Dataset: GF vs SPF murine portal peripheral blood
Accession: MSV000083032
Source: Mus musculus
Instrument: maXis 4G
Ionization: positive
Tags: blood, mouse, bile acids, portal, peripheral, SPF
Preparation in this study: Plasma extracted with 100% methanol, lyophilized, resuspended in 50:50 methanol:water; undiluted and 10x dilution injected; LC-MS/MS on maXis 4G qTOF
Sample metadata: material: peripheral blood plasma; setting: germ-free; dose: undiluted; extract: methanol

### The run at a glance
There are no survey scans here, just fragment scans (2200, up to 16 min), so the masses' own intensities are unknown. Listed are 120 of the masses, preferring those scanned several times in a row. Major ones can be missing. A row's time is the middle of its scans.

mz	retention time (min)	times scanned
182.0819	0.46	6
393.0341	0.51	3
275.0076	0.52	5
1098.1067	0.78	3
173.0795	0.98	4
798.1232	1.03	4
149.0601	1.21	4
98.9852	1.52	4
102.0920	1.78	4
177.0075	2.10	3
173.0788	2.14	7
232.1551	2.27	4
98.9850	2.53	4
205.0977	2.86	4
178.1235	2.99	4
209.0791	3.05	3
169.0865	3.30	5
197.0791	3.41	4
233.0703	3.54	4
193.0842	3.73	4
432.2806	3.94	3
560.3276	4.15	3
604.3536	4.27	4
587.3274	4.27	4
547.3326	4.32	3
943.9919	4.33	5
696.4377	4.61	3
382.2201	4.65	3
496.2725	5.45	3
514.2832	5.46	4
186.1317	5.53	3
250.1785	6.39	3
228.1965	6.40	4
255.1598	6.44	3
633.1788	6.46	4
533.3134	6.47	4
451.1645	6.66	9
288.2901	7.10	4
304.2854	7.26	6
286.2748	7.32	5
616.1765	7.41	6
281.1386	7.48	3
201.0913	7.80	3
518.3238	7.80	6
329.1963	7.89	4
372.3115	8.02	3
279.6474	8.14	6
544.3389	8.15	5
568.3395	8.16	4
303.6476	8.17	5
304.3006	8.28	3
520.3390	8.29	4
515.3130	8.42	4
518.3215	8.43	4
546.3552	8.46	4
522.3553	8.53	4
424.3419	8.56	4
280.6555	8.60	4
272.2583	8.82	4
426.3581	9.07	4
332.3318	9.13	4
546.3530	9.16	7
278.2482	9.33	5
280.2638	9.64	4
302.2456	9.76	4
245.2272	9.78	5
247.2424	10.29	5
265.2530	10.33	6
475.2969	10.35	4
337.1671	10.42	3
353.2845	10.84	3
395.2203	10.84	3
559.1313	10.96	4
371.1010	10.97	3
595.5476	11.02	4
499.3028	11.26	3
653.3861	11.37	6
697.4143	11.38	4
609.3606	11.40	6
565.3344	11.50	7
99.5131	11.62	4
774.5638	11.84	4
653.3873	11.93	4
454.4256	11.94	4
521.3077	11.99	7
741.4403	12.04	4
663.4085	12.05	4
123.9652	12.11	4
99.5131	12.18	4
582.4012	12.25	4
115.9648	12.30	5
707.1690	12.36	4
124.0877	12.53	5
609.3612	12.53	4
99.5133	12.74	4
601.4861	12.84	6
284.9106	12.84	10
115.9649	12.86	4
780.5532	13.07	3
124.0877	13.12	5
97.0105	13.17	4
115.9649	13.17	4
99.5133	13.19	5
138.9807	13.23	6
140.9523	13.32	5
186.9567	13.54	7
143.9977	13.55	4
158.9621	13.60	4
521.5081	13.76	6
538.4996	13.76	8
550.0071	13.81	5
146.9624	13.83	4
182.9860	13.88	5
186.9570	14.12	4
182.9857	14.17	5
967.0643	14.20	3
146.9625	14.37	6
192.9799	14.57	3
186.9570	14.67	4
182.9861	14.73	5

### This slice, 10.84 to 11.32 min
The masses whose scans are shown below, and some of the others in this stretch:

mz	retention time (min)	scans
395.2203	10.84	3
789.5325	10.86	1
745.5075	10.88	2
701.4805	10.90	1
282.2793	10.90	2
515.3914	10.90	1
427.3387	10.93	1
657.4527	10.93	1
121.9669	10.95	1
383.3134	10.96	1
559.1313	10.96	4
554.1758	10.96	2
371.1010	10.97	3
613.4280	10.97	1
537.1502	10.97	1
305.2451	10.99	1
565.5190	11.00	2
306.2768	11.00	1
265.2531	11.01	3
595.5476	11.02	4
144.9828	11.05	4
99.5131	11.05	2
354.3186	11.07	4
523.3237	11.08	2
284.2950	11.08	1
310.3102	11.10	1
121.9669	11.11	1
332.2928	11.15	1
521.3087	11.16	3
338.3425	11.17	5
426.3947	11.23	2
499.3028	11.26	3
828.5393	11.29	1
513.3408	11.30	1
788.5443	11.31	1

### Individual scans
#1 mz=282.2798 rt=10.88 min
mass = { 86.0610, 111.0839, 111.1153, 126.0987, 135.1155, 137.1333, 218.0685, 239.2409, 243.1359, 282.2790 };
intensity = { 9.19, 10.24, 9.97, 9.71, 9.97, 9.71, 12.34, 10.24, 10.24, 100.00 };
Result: Best ion formula, uncertain: C18H36NO+.

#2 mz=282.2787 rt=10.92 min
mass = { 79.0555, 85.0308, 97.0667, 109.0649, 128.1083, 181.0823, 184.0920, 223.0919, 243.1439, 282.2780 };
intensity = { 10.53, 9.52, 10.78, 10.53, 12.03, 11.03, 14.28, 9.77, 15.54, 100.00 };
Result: Low-mass fragments fit 128.1083 C7H14NO+, 79.0555 C6H7+.

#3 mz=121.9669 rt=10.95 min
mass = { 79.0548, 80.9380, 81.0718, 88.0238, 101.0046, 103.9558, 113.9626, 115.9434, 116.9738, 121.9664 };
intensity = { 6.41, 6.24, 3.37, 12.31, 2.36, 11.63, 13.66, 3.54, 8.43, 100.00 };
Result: Likely inorganic or metal-containing ion.

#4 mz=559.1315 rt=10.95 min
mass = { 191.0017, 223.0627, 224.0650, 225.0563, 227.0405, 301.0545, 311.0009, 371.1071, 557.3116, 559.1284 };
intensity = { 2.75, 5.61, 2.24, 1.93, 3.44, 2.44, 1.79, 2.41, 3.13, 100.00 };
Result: Not annotated.

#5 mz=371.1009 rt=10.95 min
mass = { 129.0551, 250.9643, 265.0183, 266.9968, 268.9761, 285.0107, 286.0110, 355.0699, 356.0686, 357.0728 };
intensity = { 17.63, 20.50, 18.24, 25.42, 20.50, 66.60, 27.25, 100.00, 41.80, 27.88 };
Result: Likely siloxane background ion. A better scan would help confirm this.

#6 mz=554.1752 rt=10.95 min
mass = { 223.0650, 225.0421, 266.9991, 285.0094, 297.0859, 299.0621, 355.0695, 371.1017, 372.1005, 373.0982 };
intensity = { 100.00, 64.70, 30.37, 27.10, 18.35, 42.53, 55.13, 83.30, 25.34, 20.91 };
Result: No annotation.

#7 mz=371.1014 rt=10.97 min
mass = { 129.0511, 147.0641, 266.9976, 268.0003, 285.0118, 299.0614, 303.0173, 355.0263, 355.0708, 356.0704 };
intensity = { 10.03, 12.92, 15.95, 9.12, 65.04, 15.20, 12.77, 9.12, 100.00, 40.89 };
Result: Likely siloxane background ion.

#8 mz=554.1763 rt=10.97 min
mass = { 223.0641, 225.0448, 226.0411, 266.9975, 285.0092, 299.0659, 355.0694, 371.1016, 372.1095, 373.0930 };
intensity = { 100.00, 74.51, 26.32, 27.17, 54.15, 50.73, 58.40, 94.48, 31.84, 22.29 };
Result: Likely siloxane background ion.

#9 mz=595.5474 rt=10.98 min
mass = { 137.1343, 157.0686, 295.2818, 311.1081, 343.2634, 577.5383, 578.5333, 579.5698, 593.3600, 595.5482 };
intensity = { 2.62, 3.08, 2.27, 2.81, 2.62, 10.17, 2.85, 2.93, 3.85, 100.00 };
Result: Losses from the precursor: H2O to 577.5383.

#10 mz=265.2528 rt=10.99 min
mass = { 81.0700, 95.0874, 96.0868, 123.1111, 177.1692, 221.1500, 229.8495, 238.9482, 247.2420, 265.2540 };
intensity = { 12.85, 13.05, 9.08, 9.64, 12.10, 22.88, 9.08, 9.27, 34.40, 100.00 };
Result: Tentatively the lipid FA 18:1 (C18H34O2, [M+H-H2O]+).

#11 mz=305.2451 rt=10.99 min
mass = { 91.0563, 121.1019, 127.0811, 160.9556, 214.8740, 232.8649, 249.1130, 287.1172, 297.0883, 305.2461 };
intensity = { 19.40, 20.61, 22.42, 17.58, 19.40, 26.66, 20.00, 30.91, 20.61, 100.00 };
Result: The ion is C18H34NaO2+. This ion alone may not settle the call.

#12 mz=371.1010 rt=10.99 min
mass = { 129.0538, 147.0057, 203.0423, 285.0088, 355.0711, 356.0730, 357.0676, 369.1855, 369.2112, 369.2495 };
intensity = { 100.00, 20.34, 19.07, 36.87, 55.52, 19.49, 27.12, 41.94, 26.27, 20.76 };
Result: Likely siloxane background ion. A better scan would help confirm this.

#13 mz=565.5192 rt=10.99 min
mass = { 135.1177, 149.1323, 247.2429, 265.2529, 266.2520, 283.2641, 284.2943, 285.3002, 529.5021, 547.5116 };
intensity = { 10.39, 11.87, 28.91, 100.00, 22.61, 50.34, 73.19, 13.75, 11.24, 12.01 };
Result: Elutes with scan 10, and the two masses fit one molecule, C18H34O2, as [M+H-H2O]+ there and [2M+H]+ here. That would make the ion C36H69O4+.
Annotated peaks: 547.5116 C36H67O3+; 529.5021 C36H65O2+; 283.2641 C18H35O2+; 265.2529 C18H33O+; 247.2429 C18H31+; 149.1323 C11H17+; 135.1177 C10H15+

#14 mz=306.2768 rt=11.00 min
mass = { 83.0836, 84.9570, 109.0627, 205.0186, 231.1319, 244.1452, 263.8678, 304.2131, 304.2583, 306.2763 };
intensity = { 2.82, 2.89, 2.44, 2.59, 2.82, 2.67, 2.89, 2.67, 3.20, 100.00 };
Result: Best ion formula, uncertain: C18H37NNaO+. This ion alone may not settle the call.

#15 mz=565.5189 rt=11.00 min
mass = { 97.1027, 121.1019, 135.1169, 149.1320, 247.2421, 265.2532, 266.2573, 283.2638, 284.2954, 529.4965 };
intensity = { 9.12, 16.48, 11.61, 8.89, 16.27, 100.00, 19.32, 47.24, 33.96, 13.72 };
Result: Comes out with scan 10, and the two masses fit one molecule, C18H34O2, as [M+H-H2O]+ there and [2M+H]+ here. That would make the ion C36H69O4+.
Annotated peaks: 283.2638 C18H35O2+; 265.2532 C18H33O+; 247.2421 C18H31+; 135.1169 C10H15+; 121.1019 C9H13+

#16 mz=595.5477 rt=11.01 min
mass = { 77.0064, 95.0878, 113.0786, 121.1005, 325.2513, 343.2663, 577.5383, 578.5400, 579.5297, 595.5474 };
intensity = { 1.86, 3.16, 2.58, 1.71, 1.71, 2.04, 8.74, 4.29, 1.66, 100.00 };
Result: Losses from the precursor: H2O to 577.5383.

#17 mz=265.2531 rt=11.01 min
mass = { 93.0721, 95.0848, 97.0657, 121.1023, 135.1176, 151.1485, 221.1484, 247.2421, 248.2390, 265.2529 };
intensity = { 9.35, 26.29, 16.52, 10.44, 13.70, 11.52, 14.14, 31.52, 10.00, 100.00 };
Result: Likely the lipid FA 18:1 (C18H34O2, [M+H-H2O]+).

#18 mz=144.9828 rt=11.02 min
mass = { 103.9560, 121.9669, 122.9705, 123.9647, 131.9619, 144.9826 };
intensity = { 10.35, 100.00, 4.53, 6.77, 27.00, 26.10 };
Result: Best ion formula, uncertain: C5H2N2NaS+. The call may need more than this one scan. Some main peaks are unassigned, so the spectrum may be mixed.

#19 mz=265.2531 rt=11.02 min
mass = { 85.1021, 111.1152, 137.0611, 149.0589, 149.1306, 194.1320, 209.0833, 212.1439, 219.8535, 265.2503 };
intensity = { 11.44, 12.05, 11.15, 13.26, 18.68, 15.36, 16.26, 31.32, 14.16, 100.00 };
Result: Low-mass fragments fit 85.1021 C6H13+.

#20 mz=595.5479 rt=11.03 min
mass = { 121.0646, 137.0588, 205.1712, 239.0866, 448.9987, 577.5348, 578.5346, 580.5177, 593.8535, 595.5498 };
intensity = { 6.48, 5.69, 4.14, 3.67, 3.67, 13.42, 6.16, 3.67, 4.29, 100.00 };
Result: Unassigned.

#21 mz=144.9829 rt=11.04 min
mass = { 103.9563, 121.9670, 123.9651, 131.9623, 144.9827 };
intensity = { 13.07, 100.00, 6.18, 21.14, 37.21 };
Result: Best ion formula, uncertain: C5H2N2NaS+. The call may need more than this one scan. Some main peaks are unassigned, so the spectrum may be mixed.

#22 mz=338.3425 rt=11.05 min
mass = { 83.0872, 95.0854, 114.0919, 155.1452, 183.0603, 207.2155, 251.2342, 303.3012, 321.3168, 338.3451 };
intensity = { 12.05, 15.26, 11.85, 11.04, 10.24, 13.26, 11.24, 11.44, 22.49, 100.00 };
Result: Tentatively the lipid FA 22:1 amide (C22H43NO, [M+H]+).

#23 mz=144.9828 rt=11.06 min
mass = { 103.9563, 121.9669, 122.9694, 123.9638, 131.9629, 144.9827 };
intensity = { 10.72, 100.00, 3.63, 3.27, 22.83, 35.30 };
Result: Best ion formula, uncertain: C5H2N2NaS+. The call may need more than this one scan. Some main peaks are unassigned, so the spectrum may be mixed.

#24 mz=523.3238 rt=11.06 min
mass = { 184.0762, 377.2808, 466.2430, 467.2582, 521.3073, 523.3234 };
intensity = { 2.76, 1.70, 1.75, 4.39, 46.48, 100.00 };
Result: The ion is C27H48NaO8+. This ion alone may not settle the call.

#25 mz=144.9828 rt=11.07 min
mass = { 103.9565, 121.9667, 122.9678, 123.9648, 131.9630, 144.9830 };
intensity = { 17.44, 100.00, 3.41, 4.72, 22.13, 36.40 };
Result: Best ion formula, uncertain: C5H2N2NaS+. The call may need more than this one scan. Some main peaks are unassigned, so the spectrum may be mixed.

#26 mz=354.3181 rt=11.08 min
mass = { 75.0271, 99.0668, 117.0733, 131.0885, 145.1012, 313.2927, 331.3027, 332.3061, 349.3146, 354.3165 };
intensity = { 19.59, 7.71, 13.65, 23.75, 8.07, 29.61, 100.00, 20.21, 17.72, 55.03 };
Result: Low-mass fragments fit 145.1012 C11H13+, 99.0668 C3H7N4+.

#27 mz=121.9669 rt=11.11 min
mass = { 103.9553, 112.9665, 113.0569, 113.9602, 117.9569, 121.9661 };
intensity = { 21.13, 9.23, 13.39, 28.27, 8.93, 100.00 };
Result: Likely inorganic or metal-containing ion.

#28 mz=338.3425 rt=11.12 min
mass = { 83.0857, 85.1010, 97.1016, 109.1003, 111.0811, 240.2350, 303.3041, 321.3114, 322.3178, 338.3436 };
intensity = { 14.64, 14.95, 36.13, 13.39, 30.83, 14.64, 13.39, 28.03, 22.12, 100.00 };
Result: Tentatively the lipid FA 22:1 amide (C22H43NO, [M+H]+).

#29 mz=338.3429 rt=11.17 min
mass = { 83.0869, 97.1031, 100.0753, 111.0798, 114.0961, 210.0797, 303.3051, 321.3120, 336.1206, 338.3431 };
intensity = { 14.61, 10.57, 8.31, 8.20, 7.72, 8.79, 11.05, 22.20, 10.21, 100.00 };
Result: Best ion formula, uncertain: C22H44NO+.

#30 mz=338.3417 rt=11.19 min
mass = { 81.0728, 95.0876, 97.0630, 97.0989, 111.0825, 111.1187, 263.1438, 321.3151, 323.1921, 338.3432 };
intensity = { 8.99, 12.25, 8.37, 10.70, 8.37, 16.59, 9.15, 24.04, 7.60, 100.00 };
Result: Best ion formula, uncertain: C22H44NO+.

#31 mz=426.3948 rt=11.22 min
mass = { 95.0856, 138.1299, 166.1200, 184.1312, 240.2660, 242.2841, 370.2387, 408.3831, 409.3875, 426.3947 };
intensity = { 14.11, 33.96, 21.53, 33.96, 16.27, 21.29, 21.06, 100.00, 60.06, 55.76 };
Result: Best ion formula, uncertain: C26H52NO3+.

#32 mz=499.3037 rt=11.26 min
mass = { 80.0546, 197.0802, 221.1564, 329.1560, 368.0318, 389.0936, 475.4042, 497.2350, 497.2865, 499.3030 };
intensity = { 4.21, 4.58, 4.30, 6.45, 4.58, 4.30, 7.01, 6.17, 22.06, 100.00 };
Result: Unknown.

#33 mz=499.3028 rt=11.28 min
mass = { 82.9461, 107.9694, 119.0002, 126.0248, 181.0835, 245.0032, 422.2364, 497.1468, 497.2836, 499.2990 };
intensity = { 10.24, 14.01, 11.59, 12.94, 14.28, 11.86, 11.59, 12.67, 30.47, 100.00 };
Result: No confident match or formula.

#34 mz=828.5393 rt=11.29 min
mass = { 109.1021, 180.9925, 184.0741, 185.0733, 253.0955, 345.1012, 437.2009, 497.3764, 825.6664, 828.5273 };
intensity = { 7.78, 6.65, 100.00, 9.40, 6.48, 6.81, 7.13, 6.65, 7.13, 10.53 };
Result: Best ion formula, uncertain: C44H79NO11P+. Class: Glycerophospholipids.
Annotated peaks: 497.3764 C29H54O4P+; 184.0741 C5H15NO4P+; 109.1021 C8H13+

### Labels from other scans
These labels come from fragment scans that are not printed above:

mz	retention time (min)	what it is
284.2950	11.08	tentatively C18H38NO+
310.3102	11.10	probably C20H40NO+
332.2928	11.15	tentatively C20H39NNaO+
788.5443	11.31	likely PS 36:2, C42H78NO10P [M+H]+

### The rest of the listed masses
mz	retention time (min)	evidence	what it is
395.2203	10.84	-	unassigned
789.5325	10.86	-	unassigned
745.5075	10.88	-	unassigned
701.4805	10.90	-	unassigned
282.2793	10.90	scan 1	tentatively C18H36NO+
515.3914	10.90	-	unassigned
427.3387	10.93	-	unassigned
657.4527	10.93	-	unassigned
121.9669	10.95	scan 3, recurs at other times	probably an inorganic or metal-containing ion (perhaps background, or a peak's tail)
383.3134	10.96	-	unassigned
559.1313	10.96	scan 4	unassigned
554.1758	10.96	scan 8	probably a siloxane background ion
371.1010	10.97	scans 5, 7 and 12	probably a siloxane background ion
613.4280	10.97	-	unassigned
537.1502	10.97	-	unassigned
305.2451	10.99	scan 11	probably C18H34NaO2+
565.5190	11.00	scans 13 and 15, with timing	probably [2M+H]+ of the molecule that gives 265.2531 (likely FA 18:1)
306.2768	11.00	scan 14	tentatively C18H37NNaO+
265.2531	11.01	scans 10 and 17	likely FA 18:1, C18H34O2 [M+H-H2O]+
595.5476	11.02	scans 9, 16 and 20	unassigned
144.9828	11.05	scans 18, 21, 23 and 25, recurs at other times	tentatively C5H2N2NaS+ (the spectrum may be mixed) (perhaps background, or a peak's tail)
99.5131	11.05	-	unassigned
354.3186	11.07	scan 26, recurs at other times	unassigned (perhaps background, or a peak's tail)
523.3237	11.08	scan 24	probably C27H48NaO8+
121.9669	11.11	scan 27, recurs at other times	probably an inorganic or metal-containing ion (perhaps background, or a peak's tail)
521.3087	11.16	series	probably a PEG-type polymer or detergent, one of a series with steps of C2H4O
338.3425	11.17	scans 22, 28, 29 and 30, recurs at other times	tentatively FA 22:1 amide, C22H43NO [M+H]+, usually a lab contaminant (perhaps background, or a peak's tail)
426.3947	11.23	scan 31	tentatively C26H52NO3+
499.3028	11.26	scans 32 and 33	unassigned
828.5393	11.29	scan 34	tentatively C44H79NO11P+
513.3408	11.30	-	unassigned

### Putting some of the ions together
- At 11.01 min, 2 masses probably come from one molecule, likely FA 18:1 (C18H34O2): 265.2531 [M+H-H2O]+ and 565.5190 [2M+H]+.